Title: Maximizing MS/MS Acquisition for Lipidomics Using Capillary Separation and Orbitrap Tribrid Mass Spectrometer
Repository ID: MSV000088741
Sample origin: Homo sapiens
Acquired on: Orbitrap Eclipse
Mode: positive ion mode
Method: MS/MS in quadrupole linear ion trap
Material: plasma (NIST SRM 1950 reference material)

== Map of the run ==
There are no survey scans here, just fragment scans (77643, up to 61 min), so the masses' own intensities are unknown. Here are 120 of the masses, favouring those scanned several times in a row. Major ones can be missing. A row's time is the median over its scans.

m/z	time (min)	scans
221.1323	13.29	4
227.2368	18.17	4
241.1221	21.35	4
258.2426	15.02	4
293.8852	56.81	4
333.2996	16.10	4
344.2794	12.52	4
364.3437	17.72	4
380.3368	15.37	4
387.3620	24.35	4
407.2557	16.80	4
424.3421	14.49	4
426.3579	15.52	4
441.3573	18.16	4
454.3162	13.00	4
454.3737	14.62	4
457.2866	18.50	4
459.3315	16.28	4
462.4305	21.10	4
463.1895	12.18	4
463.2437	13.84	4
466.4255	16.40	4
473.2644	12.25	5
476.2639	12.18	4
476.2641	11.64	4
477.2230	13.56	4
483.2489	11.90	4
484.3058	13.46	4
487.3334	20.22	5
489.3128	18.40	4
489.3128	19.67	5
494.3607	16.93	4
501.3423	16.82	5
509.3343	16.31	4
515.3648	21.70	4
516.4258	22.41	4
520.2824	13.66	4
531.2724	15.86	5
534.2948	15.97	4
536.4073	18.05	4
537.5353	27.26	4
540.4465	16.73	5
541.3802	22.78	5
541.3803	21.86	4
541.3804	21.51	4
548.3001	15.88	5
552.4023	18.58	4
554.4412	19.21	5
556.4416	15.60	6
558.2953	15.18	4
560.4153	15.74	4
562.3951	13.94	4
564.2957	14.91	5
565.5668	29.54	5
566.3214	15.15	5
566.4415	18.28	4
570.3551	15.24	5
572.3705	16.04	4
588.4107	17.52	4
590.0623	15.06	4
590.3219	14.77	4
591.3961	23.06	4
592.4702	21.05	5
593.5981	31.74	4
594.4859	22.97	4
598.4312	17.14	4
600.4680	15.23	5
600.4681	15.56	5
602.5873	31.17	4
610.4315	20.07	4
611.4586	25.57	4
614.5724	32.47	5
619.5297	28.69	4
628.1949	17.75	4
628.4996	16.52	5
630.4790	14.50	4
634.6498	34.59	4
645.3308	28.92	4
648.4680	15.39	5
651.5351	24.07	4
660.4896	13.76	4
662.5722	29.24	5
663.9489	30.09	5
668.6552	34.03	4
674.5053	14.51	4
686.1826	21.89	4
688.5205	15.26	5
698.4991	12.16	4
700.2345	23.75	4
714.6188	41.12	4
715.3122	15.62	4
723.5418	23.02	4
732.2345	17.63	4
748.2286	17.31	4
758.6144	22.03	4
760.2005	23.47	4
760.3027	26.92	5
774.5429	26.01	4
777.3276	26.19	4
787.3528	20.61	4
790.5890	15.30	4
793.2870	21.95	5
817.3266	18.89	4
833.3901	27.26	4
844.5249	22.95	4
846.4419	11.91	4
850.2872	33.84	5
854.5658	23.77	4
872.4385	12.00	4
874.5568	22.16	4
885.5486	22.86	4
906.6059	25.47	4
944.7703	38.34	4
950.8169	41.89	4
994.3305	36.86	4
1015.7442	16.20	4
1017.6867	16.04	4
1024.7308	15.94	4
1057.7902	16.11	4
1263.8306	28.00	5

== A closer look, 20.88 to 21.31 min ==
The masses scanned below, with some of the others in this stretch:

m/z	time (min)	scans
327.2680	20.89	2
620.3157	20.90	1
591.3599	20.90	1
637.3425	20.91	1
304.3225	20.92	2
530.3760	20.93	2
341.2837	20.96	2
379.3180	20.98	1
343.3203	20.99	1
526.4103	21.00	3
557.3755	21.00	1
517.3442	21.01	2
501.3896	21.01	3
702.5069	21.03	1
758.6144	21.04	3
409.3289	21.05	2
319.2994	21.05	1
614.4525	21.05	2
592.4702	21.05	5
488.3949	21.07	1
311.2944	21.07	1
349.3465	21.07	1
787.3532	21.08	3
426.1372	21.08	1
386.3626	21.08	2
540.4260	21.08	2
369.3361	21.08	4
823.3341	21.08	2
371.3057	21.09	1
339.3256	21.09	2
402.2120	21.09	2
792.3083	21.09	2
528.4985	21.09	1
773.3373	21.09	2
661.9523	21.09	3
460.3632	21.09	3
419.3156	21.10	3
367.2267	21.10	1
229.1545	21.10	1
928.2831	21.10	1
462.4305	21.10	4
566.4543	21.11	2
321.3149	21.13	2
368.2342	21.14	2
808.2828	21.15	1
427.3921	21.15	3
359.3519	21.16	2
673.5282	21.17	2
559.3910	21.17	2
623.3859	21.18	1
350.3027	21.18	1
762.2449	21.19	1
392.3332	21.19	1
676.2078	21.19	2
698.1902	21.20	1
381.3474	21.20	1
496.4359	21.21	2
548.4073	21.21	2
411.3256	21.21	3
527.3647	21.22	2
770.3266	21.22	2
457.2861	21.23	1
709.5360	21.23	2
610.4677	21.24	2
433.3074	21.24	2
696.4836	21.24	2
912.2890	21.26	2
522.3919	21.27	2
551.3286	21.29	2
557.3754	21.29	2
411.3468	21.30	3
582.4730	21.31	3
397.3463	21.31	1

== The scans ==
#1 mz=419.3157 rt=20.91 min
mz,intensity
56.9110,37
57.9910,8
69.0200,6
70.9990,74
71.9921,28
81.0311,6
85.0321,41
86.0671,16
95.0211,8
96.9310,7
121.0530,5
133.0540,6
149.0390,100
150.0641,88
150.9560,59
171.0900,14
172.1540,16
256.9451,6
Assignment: Composition C26H43O4+; not identified further. A better scan would help confirm this. Some main peaks are unassigned, so the spectrum may be mixed.

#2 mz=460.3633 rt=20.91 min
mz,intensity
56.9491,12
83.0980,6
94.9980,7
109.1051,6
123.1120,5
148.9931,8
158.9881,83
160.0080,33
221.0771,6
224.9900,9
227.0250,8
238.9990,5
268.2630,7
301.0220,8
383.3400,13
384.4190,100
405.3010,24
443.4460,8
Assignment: Composition C25H50NO6+; not identified further. A better scan would help confirm this. Some main peaks are unassigned, so the spectrum may be mixed.

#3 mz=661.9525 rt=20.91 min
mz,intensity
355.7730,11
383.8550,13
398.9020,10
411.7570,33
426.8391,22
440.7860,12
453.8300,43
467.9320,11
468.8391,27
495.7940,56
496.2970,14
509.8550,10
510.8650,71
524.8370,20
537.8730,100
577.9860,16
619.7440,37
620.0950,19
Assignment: Likely inorganic or metal-containing ion. Estimated probability 0.65.

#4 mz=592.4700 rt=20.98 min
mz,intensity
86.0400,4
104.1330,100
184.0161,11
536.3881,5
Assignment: Composition C32H67NO6P+; not identified further. A better scan would help confirm this. Some main peaks are unassigned, so the spectrum may be mixed.

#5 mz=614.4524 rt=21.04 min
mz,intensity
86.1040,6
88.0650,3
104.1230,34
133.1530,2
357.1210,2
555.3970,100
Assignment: Composition C32H66NNaO6P+; not identified further. A better scan would help confirm this.

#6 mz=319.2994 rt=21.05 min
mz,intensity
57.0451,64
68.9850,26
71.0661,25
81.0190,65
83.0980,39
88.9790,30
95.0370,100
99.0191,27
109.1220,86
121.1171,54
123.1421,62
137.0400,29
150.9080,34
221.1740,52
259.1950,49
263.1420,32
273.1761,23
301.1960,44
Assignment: Not annotated.

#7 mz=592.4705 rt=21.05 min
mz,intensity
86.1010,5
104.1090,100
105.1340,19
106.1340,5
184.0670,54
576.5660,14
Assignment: Tentative composition C32H67NO6P+. A better scan would help confirm this. Some main peaks are unassigned, so the spectrum may be mixed.

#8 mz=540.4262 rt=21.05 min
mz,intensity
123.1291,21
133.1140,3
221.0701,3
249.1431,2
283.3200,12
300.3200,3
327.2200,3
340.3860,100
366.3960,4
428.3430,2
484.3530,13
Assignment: Composition C31H58NO6+; not identified further. A better scan would help confirm this. Some main peaks are unassigned, so the spectrum may be mixed.

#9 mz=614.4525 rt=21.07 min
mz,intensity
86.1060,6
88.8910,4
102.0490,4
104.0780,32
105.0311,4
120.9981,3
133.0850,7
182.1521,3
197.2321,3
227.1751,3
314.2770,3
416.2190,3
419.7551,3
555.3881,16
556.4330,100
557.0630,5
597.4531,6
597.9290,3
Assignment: Composition C32H66NNaO6P+; not identified further. A better scan would help confirm this. Some main peaks are unassigned, so the spectrum may be mixed.

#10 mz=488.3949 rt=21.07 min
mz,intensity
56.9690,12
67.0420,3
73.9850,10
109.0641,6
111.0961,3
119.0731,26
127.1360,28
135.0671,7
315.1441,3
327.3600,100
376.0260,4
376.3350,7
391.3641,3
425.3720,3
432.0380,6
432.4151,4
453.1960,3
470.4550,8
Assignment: Tentative composition C27H54NO6+. Estimated probability 0.66.
Peaks: m/z 109.0641 C7H9O+ | m/z 119.0731 C8H9N+• | m/z 327.3600 C22H47O+

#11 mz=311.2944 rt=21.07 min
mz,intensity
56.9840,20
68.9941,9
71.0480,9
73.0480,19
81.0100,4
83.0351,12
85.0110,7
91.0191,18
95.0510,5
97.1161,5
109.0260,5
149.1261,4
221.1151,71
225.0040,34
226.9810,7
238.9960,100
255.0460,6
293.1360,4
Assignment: Tentative composition C20H39O2+. Some main peaks are unassigned, so the spectrum may be mixed.

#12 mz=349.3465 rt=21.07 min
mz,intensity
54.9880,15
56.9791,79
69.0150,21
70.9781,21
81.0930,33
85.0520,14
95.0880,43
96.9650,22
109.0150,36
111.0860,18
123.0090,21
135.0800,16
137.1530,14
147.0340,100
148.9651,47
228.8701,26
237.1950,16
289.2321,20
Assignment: Not annotated.

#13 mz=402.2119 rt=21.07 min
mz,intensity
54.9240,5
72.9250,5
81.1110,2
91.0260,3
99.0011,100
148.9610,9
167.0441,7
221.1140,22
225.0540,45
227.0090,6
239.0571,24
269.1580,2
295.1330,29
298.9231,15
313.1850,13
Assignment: Likely siloxane background ion. A better scan would help confirm this. Estimated probability 0.93.

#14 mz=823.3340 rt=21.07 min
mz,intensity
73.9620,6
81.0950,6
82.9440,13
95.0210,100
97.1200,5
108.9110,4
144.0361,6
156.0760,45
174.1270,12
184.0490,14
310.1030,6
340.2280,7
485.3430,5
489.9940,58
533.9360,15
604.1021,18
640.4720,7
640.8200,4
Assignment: Unassigned.

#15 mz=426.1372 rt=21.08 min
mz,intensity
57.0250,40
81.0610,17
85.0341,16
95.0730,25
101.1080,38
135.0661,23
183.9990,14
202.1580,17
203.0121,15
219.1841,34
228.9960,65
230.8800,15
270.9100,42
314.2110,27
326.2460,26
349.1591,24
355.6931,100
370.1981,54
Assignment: No confident match or formula.

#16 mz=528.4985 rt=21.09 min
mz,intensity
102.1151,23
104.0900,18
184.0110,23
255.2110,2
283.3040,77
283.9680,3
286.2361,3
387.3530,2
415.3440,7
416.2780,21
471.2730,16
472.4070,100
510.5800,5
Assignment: Tentative composition C32H66NO4+. Some main peaks are unassigned, so the spectrum may be mixed.

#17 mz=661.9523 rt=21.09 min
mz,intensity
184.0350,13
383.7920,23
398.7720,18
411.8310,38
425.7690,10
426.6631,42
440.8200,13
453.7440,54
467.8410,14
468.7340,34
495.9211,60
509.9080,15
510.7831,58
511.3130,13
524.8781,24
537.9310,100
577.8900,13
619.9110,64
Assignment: Likely inorganic or metal-containing ion. Estimated probability 0.65.

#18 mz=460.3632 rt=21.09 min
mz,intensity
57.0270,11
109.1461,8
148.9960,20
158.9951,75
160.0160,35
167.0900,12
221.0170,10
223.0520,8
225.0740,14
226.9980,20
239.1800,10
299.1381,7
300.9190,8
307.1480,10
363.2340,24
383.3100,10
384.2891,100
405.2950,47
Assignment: Composition C25H50NO6+; not identified further. A better scan would help confirm this.

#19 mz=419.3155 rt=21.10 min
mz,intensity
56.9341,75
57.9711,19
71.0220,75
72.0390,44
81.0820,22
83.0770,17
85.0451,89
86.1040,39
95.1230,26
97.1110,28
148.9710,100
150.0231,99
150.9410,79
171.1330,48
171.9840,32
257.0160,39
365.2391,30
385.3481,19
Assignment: Tentative composition C26H43O4+. Some main peaks are unassigned, so the spectrum may be mixed.

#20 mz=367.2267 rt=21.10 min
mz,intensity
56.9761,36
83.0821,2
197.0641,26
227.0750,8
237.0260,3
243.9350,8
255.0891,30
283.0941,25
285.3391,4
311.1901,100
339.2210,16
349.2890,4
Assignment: Composition C24H31O3+; not identified further. A better scan would help confirm this. Some main peaks are unassigned, so the spectrum may be mixed.

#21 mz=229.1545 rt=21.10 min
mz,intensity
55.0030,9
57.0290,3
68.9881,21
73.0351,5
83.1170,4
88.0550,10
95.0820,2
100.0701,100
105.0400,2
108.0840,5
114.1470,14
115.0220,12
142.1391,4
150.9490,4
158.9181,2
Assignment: Tentative composition C11H21N2O3+. A better scan would help confirm this. Some main peaks are unassigned, so the spectrum may be mixed.

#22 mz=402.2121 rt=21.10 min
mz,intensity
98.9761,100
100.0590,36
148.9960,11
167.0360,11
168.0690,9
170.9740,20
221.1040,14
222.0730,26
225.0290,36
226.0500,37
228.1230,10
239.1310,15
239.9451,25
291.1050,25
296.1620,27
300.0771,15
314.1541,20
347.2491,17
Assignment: Likely siloxane background ion. A better scan would help confirm this. Estimated probability 0.93.

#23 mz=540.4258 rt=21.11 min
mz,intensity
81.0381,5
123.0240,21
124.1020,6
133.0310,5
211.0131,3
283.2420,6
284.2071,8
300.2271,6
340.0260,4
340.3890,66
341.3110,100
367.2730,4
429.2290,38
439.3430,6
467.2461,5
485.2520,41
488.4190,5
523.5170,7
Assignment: Tentative composition C31H58NO6+. A better scan would help confirm this.

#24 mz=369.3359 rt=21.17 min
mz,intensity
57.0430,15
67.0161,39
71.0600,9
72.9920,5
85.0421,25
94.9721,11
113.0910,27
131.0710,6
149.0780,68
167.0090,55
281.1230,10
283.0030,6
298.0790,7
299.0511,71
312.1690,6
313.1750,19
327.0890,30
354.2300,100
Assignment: Likely siloxane background ion. A better scan would help confirm this. Estimated probability 0.93.

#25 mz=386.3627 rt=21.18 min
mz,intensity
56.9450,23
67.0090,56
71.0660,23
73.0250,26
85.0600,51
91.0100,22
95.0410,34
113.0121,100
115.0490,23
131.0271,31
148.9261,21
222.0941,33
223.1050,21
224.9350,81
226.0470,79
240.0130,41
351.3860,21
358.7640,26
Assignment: Tentative composition C23H48NO3+. Some main peaks are unassigned, so the spectrum may be mixed.

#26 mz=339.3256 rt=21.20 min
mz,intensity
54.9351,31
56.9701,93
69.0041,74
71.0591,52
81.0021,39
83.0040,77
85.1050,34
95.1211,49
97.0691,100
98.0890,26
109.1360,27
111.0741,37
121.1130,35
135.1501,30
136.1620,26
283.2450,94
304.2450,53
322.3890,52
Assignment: Tentative composition C22H43O2+. A better scan would help confirm this. Some main peaks are unassigned, so the spectrum may be mixed.

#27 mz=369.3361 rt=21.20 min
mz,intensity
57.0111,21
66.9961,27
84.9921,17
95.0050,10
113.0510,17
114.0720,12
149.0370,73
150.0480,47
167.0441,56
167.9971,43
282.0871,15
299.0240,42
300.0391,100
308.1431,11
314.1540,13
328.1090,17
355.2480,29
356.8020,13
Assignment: Likely siloxane background ion. A better scan would help confirm this. Estimated probability 0.93.

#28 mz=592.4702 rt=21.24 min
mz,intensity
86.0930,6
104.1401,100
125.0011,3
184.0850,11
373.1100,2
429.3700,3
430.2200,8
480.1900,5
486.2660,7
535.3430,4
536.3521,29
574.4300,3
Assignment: Composition C32H67NO6P+; not identified further. A better scan would help confirm this. Some main peaks are unassigned, so the spectrum may be mixed.

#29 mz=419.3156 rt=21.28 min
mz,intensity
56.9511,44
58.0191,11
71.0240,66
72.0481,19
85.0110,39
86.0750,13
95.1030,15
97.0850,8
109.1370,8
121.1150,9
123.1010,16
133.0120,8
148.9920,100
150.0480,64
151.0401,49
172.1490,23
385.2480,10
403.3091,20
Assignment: Not annotated.

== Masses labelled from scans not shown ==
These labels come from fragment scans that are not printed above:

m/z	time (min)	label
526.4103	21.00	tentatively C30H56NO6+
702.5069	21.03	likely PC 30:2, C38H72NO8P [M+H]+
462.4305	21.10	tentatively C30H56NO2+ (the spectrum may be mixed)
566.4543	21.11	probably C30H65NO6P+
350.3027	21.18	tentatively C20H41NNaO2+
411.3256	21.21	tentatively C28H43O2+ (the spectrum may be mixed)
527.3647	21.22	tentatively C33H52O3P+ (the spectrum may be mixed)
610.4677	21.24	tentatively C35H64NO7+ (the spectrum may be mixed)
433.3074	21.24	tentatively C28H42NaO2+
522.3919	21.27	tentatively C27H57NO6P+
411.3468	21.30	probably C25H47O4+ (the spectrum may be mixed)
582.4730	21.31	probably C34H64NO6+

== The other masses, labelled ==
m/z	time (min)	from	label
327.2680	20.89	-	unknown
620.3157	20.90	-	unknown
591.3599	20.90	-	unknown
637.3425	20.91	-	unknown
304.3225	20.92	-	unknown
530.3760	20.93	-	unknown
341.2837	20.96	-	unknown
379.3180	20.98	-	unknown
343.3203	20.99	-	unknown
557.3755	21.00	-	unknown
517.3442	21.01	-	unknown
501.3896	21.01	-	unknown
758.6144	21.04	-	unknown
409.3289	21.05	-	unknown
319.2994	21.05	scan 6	unknown
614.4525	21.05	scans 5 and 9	probably C32H66NNaO6P+
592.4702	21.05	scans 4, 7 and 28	probably C32H67NO6P+ (the spectrum may be mixed)
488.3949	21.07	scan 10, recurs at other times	tentatively C27H54NO6+ (perhaps background, or a peak's tail)
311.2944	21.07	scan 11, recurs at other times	tentatively C20H39O2+ (the spectrum may be mixed) (perhaps background, or a peak's tail)
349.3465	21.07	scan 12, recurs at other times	unknown (perhaps background, or a peak's tail)
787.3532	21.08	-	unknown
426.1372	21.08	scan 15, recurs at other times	unknown (perhaps background, or a peak's tail)
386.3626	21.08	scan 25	tentatively C23H48NO3+ (the spectrum may be mixed)
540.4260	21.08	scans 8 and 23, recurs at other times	probably C31H58NO6+ (the spectrum may be mixed) (perhaps background, or a peak's tail)
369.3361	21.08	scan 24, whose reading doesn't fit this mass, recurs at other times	unknown (perhaps background, or a peak's tail)
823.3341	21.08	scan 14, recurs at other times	unknown (perhaps background, or a peak's tail)
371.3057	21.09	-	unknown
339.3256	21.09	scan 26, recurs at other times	tentatively C22H43O2+ (the spectrum may be mixed) (perhaps background, or a peak's tail)
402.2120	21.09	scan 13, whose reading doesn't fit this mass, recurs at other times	unknown (perhaps background, or a peak's tail)
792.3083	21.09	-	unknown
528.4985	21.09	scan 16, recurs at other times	tentatively C32H66NO4+ (the spectrum may be mixed) (perhaps background, or a peak's tail)
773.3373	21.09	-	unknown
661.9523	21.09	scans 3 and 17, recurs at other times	probably an inorganic or metal-containing ion (perhaps background, or a peak's tail)
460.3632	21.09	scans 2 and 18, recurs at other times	probably C25H50NO6+ (the spectrum may be mixed) (perhaps background, or a peak's tail)
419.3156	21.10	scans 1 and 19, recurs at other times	probably C26H43O4+ (the spectrum may be mixed) (perhaps background, or a peak's tail)
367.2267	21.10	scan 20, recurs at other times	probably C24H31O3+ (the spectrum may be mixed) (perhaps background, or a peak's tail)
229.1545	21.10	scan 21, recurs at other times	tentatively C11H21N2O3+ (the spectrum may be mixed) (perhaps background, or a peak's tail)
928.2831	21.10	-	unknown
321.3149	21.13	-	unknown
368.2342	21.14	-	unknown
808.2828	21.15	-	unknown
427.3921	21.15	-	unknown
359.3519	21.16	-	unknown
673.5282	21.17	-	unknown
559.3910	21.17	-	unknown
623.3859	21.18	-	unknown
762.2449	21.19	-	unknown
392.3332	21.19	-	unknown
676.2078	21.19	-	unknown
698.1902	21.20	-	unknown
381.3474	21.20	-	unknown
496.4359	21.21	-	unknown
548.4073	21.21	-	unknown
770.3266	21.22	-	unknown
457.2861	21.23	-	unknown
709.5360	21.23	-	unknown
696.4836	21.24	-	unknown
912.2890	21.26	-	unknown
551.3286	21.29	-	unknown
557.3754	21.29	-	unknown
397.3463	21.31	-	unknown